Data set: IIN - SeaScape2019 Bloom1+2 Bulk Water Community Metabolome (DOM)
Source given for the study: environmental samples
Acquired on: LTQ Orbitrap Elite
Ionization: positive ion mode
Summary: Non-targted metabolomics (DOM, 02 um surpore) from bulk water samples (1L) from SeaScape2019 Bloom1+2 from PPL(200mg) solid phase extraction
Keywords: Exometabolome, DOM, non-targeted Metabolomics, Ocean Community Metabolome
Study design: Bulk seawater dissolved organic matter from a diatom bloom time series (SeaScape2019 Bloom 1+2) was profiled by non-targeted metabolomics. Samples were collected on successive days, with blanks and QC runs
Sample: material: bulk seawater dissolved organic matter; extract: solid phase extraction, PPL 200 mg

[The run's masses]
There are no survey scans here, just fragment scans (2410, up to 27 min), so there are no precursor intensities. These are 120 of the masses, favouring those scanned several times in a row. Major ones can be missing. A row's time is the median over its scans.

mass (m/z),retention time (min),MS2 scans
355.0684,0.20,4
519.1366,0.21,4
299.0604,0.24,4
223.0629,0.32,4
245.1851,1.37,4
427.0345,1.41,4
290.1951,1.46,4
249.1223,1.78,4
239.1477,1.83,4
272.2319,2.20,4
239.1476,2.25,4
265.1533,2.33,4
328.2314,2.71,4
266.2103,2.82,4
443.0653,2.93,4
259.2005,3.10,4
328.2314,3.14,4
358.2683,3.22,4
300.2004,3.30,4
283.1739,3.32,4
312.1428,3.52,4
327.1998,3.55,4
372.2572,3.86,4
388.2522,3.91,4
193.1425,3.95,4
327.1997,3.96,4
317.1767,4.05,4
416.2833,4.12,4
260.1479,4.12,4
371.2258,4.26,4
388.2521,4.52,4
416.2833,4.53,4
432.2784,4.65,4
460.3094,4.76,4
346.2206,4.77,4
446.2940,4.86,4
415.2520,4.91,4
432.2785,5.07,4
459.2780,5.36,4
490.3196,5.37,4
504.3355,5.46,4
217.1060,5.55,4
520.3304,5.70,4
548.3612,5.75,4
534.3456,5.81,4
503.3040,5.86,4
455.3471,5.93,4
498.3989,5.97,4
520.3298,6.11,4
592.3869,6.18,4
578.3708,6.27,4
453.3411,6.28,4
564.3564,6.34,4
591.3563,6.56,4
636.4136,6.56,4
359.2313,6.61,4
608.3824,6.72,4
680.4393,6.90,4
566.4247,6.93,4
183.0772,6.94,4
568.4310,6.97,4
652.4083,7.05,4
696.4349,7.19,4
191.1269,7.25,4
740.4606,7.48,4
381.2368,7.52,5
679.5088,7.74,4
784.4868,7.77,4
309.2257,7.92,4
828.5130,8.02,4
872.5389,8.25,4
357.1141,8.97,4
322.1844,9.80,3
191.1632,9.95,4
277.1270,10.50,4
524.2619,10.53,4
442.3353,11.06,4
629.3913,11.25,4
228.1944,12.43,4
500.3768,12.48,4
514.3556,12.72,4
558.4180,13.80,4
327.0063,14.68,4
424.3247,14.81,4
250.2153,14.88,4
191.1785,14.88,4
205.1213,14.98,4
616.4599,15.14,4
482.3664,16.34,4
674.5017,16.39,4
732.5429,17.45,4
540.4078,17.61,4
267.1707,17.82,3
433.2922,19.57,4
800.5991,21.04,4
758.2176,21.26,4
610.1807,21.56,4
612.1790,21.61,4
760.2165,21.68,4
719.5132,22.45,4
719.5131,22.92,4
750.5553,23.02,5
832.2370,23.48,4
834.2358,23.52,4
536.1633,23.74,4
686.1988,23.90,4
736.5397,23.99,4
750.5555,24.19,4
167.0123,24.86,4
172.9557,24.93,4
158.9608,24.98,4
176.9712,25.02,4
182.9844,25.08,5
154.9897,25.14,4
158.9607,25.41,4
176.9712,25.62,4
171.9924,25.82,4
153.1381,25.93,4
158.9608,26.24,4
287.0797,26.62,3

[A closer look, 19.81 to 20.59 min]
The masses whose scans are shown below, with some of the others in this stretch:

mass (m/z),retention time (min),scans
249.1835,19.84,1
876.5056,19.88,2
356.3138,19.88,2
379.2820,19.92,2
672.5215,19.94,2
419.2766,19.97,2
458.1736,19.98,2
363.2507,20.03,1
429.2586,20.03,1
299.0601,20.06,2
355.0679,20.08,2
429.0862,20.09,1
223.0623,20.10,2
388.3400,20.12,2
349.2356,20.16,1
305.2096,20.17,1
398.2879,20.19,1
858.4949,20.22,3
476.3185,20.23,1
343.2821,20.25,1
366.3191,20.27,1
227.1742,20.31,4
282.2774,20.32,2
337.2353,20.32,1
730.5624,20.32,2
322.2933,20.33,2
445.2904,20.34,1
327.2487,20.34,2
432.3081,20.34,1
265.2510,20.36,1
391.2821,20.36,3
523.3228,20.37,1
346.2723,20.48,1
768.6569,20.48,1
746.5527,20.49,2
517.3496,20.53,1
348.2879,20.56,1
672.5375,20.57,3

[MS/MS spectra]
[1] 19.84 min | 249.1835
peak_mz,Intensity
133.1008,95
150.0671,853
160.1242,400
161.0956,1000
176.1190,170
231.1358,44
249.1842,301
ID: Composition C16H25O2+; not identified further. Confidence 0.96.
Peak assignments: m/z 133.1008 C10H13+; m/z 150.0671 C9H10O2+•; m/z 160.1242 C12H16+•; m/z 161.0956 C11H13O+ (C5H12O lost); m/z 176.1190 C12H16O+•; m/z 249.1842 C16H25O2+ precursor

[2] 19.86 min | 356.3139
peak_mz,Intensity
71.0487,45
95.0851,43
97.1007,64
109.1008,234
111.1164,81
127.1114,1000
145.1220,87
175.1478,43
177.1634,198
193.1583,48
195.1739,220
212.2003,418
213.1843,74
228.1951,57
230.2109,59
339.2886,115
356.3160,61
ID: Composition C21H42NO3+; not identified further. Confidence 0.94.
Peak assignments: m/z 71.0487 C4H7O+; m/z 95.0851 C7H11+; m/z 97.1007 C7H13+; m/z 109.1008 C8H13+; m/z 111.1164 C8H15+; m/z 127.1114 C8H15O+; m/z 145.1220 C8H17O2+; m/z 175.1478 C13H19+; m/z 177.1634 C13H21+; m/z 193.1583 C13H21O+; m/z 195.1739 C13H23O+; m/z 212.2003 C13H26NO+; m/z 213.1843 C13H25O2+; m/z 228.1951 C13H26NO2+; m/z 230.2109 C13H28NO2+; m/z 339.2886 C21H39O3+ (NH3 lost); m/z 356.3160 C21H42NO3+ precursor

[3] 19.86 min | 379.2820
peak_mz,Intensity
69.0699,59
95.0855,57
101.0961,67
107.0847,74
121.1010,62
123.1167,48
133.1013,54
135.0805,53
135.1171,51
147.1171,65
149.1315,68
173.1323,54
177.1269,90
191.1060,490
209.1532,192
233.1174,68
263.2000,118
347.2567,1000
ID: Composition C23H39O4+; not identified further. Confidence 0.99.
Peak assignments: m/z 69.0699 C5H9+; m/z 95.0855 C7H11+; m/z 101.0961 C6H13O+; m/z 107.0847 C8H11+; m/z 121.1010 C9H13+; m/z 123.1167 C9H15+; m/z 133.1013 C10H13+; m/z 135.0805 C9H11O+; m/z 135.1171 C10H15+; m/z 147.1171 C11H15+; m/z 149.1315 C11H17+; m/z 173.1323 C13H17+; m/z 177.1269 C12H17O+; m/z 191.1060 C12H15O2+; m/z 209.1532 C13H21O2+; m/z 263.2000 C17H27O2+; m/z 347.2567 C22H35O3+ (CH4O lost)

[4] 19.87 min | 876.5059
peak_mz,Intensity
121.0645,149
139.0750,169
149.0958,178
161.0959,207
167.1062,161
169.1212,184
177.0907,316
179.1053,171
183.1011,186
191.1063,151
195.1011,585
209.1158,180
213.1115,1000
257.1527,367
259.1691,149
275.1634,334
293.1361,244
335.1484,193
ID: C47H70O14, [M+NH4]+: pectenotoxin 2 or an isomer (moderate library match). CC1=CC(C)CC2(C)CCC(O2)C23CCC(C)(CC(O2)C2OC(C)(CC2=O)C(O)C2CCC4(CCCC(O4)C(C)C(=O)OC4CC(C5(O)OCCC(C)C5O)OC4C=C1)O2)O3.
Peak assignments: m/z 139.0750 C8H11O2+; m/z 149.0958 C10H13O+; m/z 161.0959 C11H13O+; m/z 167.1062 C10H15O2+; m/z 169.1212 C10H17O2+; m/z 177.0907 C11H13O2+; m/z 179.1053 C11H15O2+; m/z 183.1011 C10H15O3+; m/z 191.1063 C12H15O2+; m/z 195.1011 C11H15O3+; m/z 209.1158 C12H17O3+; m/z 213.1115 C11H17O4+; m/z 257.1527 C17H21O2+; m/z 259.1691 C17H23O2+; m/z 275.1634 C17H23O3+; m/z 335.1484 C18H23O6+

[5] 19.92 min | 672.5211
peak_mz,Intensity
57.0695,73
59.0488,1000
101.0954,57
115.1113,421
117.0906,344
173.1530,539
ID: C34H74NO11+; most likely C34H70O11 as [M+NH4]+. No structure assigned. Confidence 0.95.
Chance of each structure for C34H70O11 [M+NH4]+: 0.20 CCCCOC(C)COC(C)COC(C)COC(C)COC(C)COC(C)COC(C)COC(C)COC(C)COC(C)CO; 0.18 CCCCOCC(C)OCC(C)OCC(C)OCC(C)OCC(C)OCC(C)OCC(C)OCC(C)OCC(C)OCC(C)O (in silico); 0.62 other
Peak assignments: m/z 57.0695 C4H9+; m/z 59.0488 C3H7O+; m/z 101.0954 C6H13O+; m/z 115.1113 C7H15O+; m/z 117.0906 C6H13O2+; m/z 173.1530 C10H21O2+

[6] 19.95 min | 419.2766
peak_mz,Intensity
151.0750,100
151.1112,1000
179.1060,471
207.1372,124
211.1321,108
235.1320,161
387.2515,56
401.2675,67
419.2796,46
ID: Composition C25H39O5+; not identified further. Confidence 0.99.
Peak assignments: m/z 151.0750 C9H11O2+; m/z 151.1112 C10H15O+; m/z 179.1060 C11H15O2+; m/z 207.1372 C13H19O2+; m/z 211.1321 C12H19O3+; m/z 235.1320 C14H19O3+; m/z 387.2515 C24H35O4+ (CH4O lost); m/z 401.2675 C25H37O4+ (H2O lost); m/z 419.2796 C25H39O5+ precursor

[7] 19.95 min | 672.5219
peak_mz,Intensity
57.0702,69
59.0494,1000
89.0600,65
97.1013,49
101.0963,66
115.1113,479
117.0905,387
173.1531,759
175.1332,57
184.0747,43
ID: C34H74NO11+; most likely C34H70O11 as [M+NH4]+. No structure assigned. Confidence 0.96.
Chance of each structure for C34H70O11 [M+NH4]+: 0.20 CCCCOC(C)COC(C)COC(C)COC(C)COC(C)COC(C)COC(C)COC(C)COC(C)COC(C)CO; 0.18 CCCCOCC(C)OCC(C)OCC(C)OCC(C)OCC(C)OCC(C)OCC(C)OCC(C)OCC(C)OCC(C)O (in silico); 0.62 other
Peak assignments: m/z 57.0702 C4H9+; m/z 59.0494 C3H7O+; m/z 89.0600 C4H9O2+; m/z 97.1013 C7H13+; m/z 101.0963 C6H13O+; m/z 115.1113 C7H15O+; m/z 117.0905 C6H13O2+; m/z 173.1531 C10H21O2+; m/z 175.1332 C9H19O3+; m/z 184.0747 C12H10NO+

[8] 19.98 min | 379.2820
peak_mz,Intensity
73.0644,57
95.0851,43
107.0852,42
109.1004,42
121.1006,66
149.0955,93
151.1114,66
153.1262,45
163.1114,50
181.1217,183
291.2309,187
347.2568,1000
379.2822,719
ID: Composition C23H39O4+; not identified further. Confidence 0.99.
Peak assignments: m/z 73.0644 C4H9O+; m/z 95.0851 C7H11+; m/z 107.0852 C8H11+; m/z 109.1004 C8H13+; m/z 121.1006 C9H13+; m/z 149.0955 C10H13O+; m/z 151.1114 C10H15O+; m/z 153.1262 C10H17O+; m/z 163.1114 C11H15O+; m/z 181.1217 C11H17O2+; m/z 291.2309 C19H31O2+ (C4H8O2 lost); m/z 347.2568 C22H35O3+ (CH4O lost); m/z 379.2822 C23H39O4+ precursor

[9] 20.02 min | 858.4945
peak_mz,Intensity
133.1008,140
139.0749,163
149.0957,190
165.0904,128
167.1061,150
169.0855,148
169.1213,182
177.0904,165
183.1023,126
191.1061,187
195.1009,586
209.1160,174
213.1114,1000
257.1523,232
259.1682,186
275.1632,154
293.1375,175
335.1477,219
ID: Composition C47H72NO13+; not identified further. Confidence 0.97.
Peak assignments: m/z 133.1008 C10H13+; m/z 139.0749 C8H11O2+; m/z 149.0957 C10H13O+; m/z 165.0904 C10H13O2+; m/z 167.1061 C10H15O2+; m/z 169.0855 C9H13O3+; m/z 169.1213 C10H17O2+; m/z 177.0904 C11H13O2+; m/z 191.1061 C12H15O2+; m/z 195.1009 C11H15O3+; m/z 209.1160 C12H17O3+; m/z 213.1114 C11H17O4+; m/z 257.1523 C17H21O2+; m/z 259.1682 C17H23O2+; m/z 275.1632 C17H23O3+; m/z 293.1375 C16H21O5+; m/z 335.1477 C18H23O6+

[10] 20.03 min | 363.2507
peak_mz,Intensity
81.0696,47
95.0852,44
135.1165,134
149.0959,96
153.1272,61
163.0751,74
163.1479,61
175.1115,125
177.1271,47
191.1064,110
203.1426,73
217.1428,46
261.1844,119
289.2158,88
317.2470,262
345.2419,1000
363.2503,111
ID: Composition C22H35O4+; not identified further. Confidence 1.00.
Peak assignments: m/z 81.0696 C6H9+; m/z 95.0852 C7H11+; m/z 135.1165 C10H15+; m/z 149.0959 C10H13O+; m/z 153.1272 C10H17O+; m/z 163.0751 C10H11O2+; m/z 163.1479 C12H19+; m/z 175.1115 C12H15O+; m/z 177.1271 C12H17O+; m/z 191.1064 C12H15O2+; m/z 203.1426 C14H19O+; m/z 217.1428 C11H21O4+; m/z 261.1844 C17H25O2+; m/z 289.2158 C19H29O2+ (C3H6O2 lost); m/z 317.2470 C21H33O2+ (CH2O2 lost); m/z 345.2419 C22H33O3+ (H2O lost); m/z 363.2503 C22H35O4+ precursor

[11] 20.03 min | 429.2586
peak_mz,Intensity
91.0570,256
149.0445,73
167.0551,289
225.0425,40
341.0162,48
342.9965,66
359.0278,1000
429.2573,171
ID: Likely siloxane background ion. Confidence 0.95.

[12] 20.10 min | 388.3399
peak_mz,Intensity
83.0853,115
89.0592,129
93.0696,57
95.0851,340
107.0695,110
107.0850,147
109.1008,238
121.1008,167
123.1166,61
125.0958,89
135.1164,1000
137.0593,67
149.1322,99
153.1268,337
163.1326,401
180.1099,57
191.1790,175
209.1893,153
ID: C22H46NO4+; most likely C22H42O4 as [M+NH4]+. No structure assigned. Confidence 0.95.
Peak assignments: m/z 83.0853 C6H11+; m/z 93.0696 C7H9+; m/z 95.0851 C7H11+; m/z 107.0695 C4H11O3+; m/z 107.0850 C8H11+; m/z 109.1008 C8H13+; m/z 121.1008 C9H13+; m/z 123.1166 C9H15+; m/z 125.0958 C8H13O+; m/z 135.1164 C10H15+; m/z 137.0593 C8H9O2+; m/z 149.1322 C11H17+; m/z 153.1268 C10H17O+; m/z 163.1326 C8H19O3+; m/z 191.1790 C14H23+; m/z 209.1893 C14H25O+

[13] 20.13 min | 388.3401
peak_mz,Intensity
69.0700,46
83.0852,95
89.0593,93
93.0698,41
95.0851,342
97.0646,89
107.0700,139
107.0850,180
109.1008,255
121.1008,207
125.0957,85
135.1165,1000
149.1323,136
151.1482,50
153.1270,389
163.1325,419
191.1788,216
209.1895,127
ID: C22H46NO4+; most likely C22H42O4 as [M+NH4]+. No structure assigned. Confidence 0.95.
Peak assignments: m/z 69.0700 C5H9+; m/z 83.0852 C6H11+; m/z 93.0698 C7H9+; m/z 95.0851 C7H11+; m/z 97.0646 C6H9O+; m/z 107.0700 C4H11O3+; m/z 107.0850 C8H11+; m/z 109.1008 C8H13+; m/z 121.1008 C9H13+; m/z 125.0957 C8H13O+; m/z 135.1165 C10H15+; m/z 149.1323 C11H17+; m/z 151.1482 C11H19+; m/z 153.1270 C10H17O+; m/z 163.1325 C8H19O3+; m/z 191.1788 C14H23+; m/z 209.1895 C14H25O+

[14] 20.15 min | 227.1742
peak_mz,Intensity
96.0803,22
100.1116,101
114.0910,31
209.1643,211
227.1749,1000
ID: C12H23N2O2+; most likely C12H22N2O2 as [M+H]+. No structure assigned. Confidence 0.93.
Chance of each structure for C12H22N2O2 [M+H]+: 0.41 1,8-diazacyclotetradeca-7,14-diene-7,14-diol, OC1=NCCCCCC(O)=NCCCCC1; 0.11 1,8-diazacyclotetradecane-2,7-dione, O=C1CCCCC(=O)NCCCCCCN1; 0.06 6-(3,4,5,6-tetrahydro-2H-azepin-7-ylamino)hexanoic acid, O=C(O)CCCCCNC1=NCCCCC1; 0.42 other
Peak assignments: m/z 96.0803 C6H10N+; m/z 100.1116 C6H14N+; m/z 114.0910 C6H12NO+; m/z 209.1643 C12H21N2O+ (H2O lost); m/z 227.1749 C12H23N2O2+ precursor

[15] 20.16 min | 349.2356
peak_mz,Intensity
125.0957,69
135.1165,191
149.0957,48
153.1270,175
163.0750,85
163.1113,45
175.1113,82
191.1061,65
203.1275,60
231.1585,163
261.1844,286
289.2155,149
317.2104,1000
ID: C21H33O4+; most likely C21H32O4 as [M+H]+. No structure assigned. Confidence 0.89.
Peak assignments: m/z 125.0957 C8H13O+; m/z 135.1165 C10H15+; m/z 149.0957 C10H13O+; m/z 153.1270 C10H17O+; m/z 163.0750 C10H11O2+; m/z 163.1113 C11H15O+; m/z 175.1113 C12H15O+; m/z 191.1061 C12H15O2+; m/z 203.1275 C10H19O4+; m/z 231.1585 C12H23O4+; m/z 261.1844 C17H25O2+ (C4H8O2 lost); m/z 289.2155 C19H29O2+ (C2H4O2 lost); m/z 317.2104 C20H29O3+ (CH4O lost)

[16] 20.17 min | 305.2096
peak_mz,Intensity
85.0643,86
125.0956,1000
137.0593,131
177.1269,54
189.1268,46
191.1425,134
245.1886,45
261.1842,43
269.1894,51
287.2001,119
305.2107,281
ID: Composition C19H29O3+; not identified further. Confidence 1.00.
Peak assignments: m/z 85.0643 C5H9O+; m/z 125.0956 C8H13O+; m/z 137.0593 C8H9O2+; m/z 177.1269 C12H17O+; m/z 189.1268 C13H17O+; m/z 191.1425 C13H19O+; m/z 245.1886 C17H25O+ (C2H4O2 lost); m/z 261.1842 C17H25O2+ (C2H4O lost); m/z 269.1894 C19H25O+ (2 H2O lost); m/z 287.2001 C19H27O2+ (H2O lost); m/z 305.2107 C19H29O3+ precursor

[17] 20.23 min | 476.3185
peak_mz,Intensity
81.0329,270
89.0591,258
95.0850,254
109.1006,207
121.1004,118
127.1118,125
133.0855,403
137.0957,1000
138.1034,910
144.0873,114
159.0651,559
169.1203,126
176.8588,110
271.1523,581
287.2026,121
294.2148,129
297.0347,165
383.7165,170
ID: C24H46NO8+; most likely C24H42O8 as [M+NH4]+. No structure assigned. A better scan would help confirm this. Confidence 0.89.
Peak assignments: m/z 81.0329 C5H5O+; m/z 89.0591 C4H9O2+; m/z 95.0850 C7H11+; m/z 109.1006 C8H13+; m/z 121.1004 C9H13+; m/z 127.1118 C8H15O+; m/z 133.0855 C6H13O3+; m/z 137.0957 C9H13O+; m/z 159.0651 C7H11O4+; m/z 271.1523 C14H23O5+

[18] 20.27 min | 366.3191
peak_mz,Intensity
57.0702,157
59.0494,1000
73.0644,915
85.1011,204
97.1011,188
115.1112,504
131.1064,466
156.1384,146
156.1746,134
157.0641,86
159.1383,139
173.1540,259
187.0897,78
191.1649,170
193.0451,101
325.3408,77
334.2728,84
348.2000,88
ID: Best ion formula, uncertain: C19H44NO5+. Confidence 0.67. Class: Organooxygen compounds.
Peak assignments: m/z 57.0702 C4H9+; m/z 59.0494 C3H7O+; m/z 73.0644 C4H9O+; m/z 85.1011 C6H13+; m/z 97.1011 C7H13+; m/z 115.1112 C7H15O+; m/z 131.1064 C7H15O2+; m/z 156.1384 C9H18NO+; m/z 156.1746 C10H22N+; m/z 159.1383 C9H19O2+; m/z 173.1540 C10H21O2+

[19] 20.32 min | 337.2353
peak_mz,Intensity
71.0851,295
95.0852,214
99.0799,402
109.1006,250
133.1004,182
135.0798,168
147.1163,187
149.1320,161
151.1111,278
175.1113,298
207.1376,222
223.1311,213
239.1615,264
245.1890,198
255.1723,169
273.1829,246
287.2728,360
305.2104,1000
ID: C20H33O4+; most likely C20H32O4 as [M+H]+. No structure assigned. Confidence 0.84.
Peak assignments: m/z 71.0851 C5H11+; m/z 95.0852 C7H11+; m/z 99.0799 C6H11O+; m/z 109.1006 C8H13+; m/z 133.1004 C10H13+; m/z 135.0798 C9H11O+; m/z 147.1163 C11H15+; m/z 149.1320 C11H17+; m/z 151.1111 C10H15O+; m/z 175.1113 C12H15O+; m/z 207.1376 C13H19O2+; m/z 245.1890 C17H25O+ (C3H8O3 lost); m/z 305.2104 C19H29O3+ (CH4O lost)

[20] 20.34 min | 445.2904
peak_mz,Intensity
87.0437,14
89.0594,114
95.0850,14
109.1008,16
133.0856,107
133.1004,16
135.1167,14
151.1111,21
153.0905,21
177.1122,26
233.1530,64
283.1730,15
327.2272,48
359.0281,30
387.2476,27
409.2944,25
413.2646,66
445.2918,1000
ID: Best ion formula, uncertain: C25H42NaO5+. Confidence 0.51.
Peak assignments: m/z 87.0437 C4H7O2+; m/z 95.0850 C7H11+; m/z 109.1008 C8H13+; m/z 133.1004 C10H13+; m/z 135.1167 C10H15+; m/z 151.1111 C10H15O+; m/z 153.0905 C9H13O2+; m/z 233.1530 C15H21O2+; m/z 327.2272 C20H32NaO2+; m/z 409.2944 C24H41O5+ (CHNa lost); m/z 413.2646 C24H38NaO4+ (CH4O lost); m/z 445.2918 C25H42NaO5+ precursor

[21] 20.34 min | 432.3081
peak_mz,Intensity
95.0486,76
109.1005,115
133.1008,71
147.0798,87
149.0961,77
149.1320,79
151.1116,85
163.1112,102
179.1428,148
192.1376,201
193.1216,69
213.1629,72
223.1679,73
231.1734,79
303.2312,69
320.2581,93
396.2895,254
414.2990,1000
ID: Composition C26H42NO4+; not identified further. Confidence 0.99.
Peak assignments: m/z 95.0486 C6H7O+; m/z 109.1005 C8H13+; m/z 133.1008 C10H13+; m/z 147.0798 C10H11O+; m/z 149.0961 C10H13O+; m/z 149.1320 C11H17+; m/z 151.1116 C10H15O+; m/z 163.1112 C11H15O+; m/z 179.1428 C12H19O+; m/z 192.1376 C12H18NO+; m/z 193.1216 C12H17O2+; m/z 213.1629 C16H21+; m/z 223.1679 C14H23O2+; m/z 231.1734 C16H23O+; m/z 303.2312 C20H31O2+; m/z 320.2581 C20H34NO2+; m/z 396.2895 C26H38NO2+ (2 H2O lost); m/z 414.2990 C26H40NO3+ (H2O lost)

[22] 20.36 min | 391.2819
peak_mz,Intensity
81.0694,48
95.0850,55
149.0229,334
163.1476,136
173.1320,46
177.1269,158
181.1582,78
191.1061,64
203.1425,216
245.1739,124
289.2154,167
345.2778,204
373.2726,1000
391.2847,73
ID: Composition C24H39O4+; not identified further. Confidence 0.99.
Peak assignments: m/z 81.0694 C6H9+; m/z 95.0850 C7H11+; m/z 149.0229 C8H5O3+; m/z 163.1476 C12H19+; m/z 173.1320 C13H17+; m/z 177.1269 C12H17O+; m/z 181.1582 C12H21O+; m/z 191.1061 C12H15O2+; m/z 203.1425 C14H19O+; m/z 245.1739 C13H25O4+; m/z 289.2154 C19H29O2+; m/z 345.2778 C23H37O2+ (CH2O2 lost); m/z 373.2726 C24H37O3+ (H2O lost); m/z 391.2847 C24H39O4+ precursor

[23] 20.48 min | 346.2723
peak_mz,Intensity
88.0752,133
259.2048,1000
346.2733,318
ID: Composition C22H36NO2+; not identified further. Confidence 0.98.
Peak assignments: m/z 88.0752 C4H10NO+; m/z 259.2048 C18H27O+ (C4H9NO lost); m/z 346.2733 C22H36NO2+ precursor

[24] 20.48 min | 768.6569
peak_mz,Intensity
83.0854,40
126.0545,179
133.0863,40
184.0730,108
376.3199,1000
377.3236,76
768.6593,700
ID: Best ion formula, uncertain: C48H86N3O4+. Confidence 0.57.
Peak assignments: m/z 83.0854 C6H11+; m/z 126.0545 C6H8NO2+; m/z 376.3199 C24H42NO2+; m/z 768.6593 C48H86N3O4+ precursor

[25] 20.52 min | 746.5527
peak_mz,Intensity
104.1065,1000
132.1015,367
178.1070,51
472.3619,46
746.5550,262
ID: C44H76NO8+; most likely C44H75NO8 as [M+H]+. No structure assigned. Confidence 1.00. Class: Glycerolipids.
Peak assignments: m/z 104.1065 C5H14NO+; m/z 132.1015 C6H14NO2+; m/z 178.1070 C7H16NO4+; m/z 472.3619 C26H50NO6+; m/z 746.5550 C44H76NO8+ precursor

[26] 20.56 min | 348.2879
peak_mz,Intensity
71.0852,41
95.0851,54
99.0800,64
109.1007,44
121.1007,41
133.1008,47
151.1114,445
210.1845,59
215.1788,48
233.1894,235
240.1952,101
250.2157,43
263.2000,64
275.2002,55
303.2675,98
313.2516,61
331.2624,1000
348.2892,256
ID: Composition C22H38NO2+; not identified further. Confidence 1.00.
Peak assignments: m/z 71.0852 C5H11+; m/z 95.0851 C7H11+; m/z 99.0800 C6H11O+; m/z 109.1007 C8H13+; m/z 121.1007 C9H13+; m/z 133.1008 C10H13+; m/z 151.1114 C10H15O+; m/z 210.1845 C13H24NO+; m/z 215.1788 C16H23+; m/z 233.1894 C16H25O+; m/z 240.1952 C14H26NO2+; m/z 250.2157 C16H28NO+ (C6H10O lost); m/z 263.2000 C17H27O2+ (C5H11N lost); m/z 275.2002 C18H27O2+ (C4H11N lost); m/z 303.2675 C21H35O+ (CH3NO lost); m/z 313.2516 C22H33O+ (H2O + NH3 lost); m/z 331.2624 C22H35O2+ (NH3 lost); m/z 348.2892 C22H38NO2+ precursor

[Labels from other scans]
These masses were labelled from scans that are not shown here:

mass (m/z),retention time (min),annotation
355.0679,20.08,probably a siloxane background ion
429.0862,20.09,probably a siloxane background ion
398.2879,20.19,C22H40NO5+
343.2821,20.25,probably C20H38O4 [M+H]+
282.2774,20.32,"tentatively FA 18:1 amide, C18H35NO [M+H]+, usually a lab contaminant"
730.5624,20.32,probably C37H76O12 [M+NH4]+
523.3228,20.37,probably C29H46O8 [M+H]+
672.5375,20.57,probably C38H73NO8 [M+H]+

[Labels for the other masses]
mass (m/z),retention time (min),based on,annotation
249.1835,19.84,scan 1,C16H25O2+
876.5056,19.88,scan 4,"tentatively pectenotoxin 2 or an isomer, C47H70O14 [M+NH4]+"
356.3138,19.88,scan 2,C21H42NO3+
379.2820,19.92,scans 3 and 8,C23H39O4+
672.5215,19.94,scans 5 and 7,probably C34H70O11 [M+NH4]+
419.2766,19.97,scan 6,C25H39O5+
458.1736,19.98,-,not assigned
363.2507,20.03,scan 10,C22H35O4+
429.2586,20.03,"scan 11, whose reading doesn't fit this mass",not assigned
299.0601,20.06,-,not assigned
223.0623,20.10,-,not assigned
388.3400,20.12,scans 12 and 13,probably C22H42O4 [M+NH4]+
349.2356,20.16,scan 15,probably C21H32O4 [M+H]+
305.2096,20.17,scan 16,C19H29O3+
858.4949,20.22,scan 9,C47H72NO13+
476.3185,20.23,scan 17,probably C24H42O8 [M+NH4]+
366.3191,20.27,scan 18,tentatively C19H44NO5+
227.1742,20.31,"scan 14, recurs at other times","probably C12H22N2O2 [M+H]+ (perhaps background, or a peak's tail)"
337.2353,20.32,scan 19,probably C20H32O4 [M+H]+
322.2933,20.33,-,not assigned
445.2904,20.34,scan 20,tentatively C25H42NaO5+
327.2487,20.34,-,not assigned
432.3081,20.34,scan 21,C26H42NO4+
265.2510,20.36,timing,"probably [M+H-NH3]+ of the molecule that gives 282.2774 (tentatively FA 18:1 amide), usually a lab contaminant"
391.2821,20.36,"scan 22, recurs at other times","C24H39O4+ (perhaps background, or a peak's tail)"
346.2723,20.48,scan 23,C22H36NO2+
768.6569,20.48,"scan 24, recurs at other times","tentatively C48H86N3O4+ (perhaps background, or a peak's tail)"
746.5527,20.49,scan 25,probably C44H75NO8 [M+H]+
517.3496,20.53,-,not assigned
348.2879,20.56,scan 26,C22H38NO2+

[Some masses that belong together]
- At 20.32 min, 2 masses probably come from one molecule, tentatively FA 18:1 amide (C18H35NO), usually a lab contaminant: 282.2774 [M+H]+ and 265.2510 [M+H-NH3]+.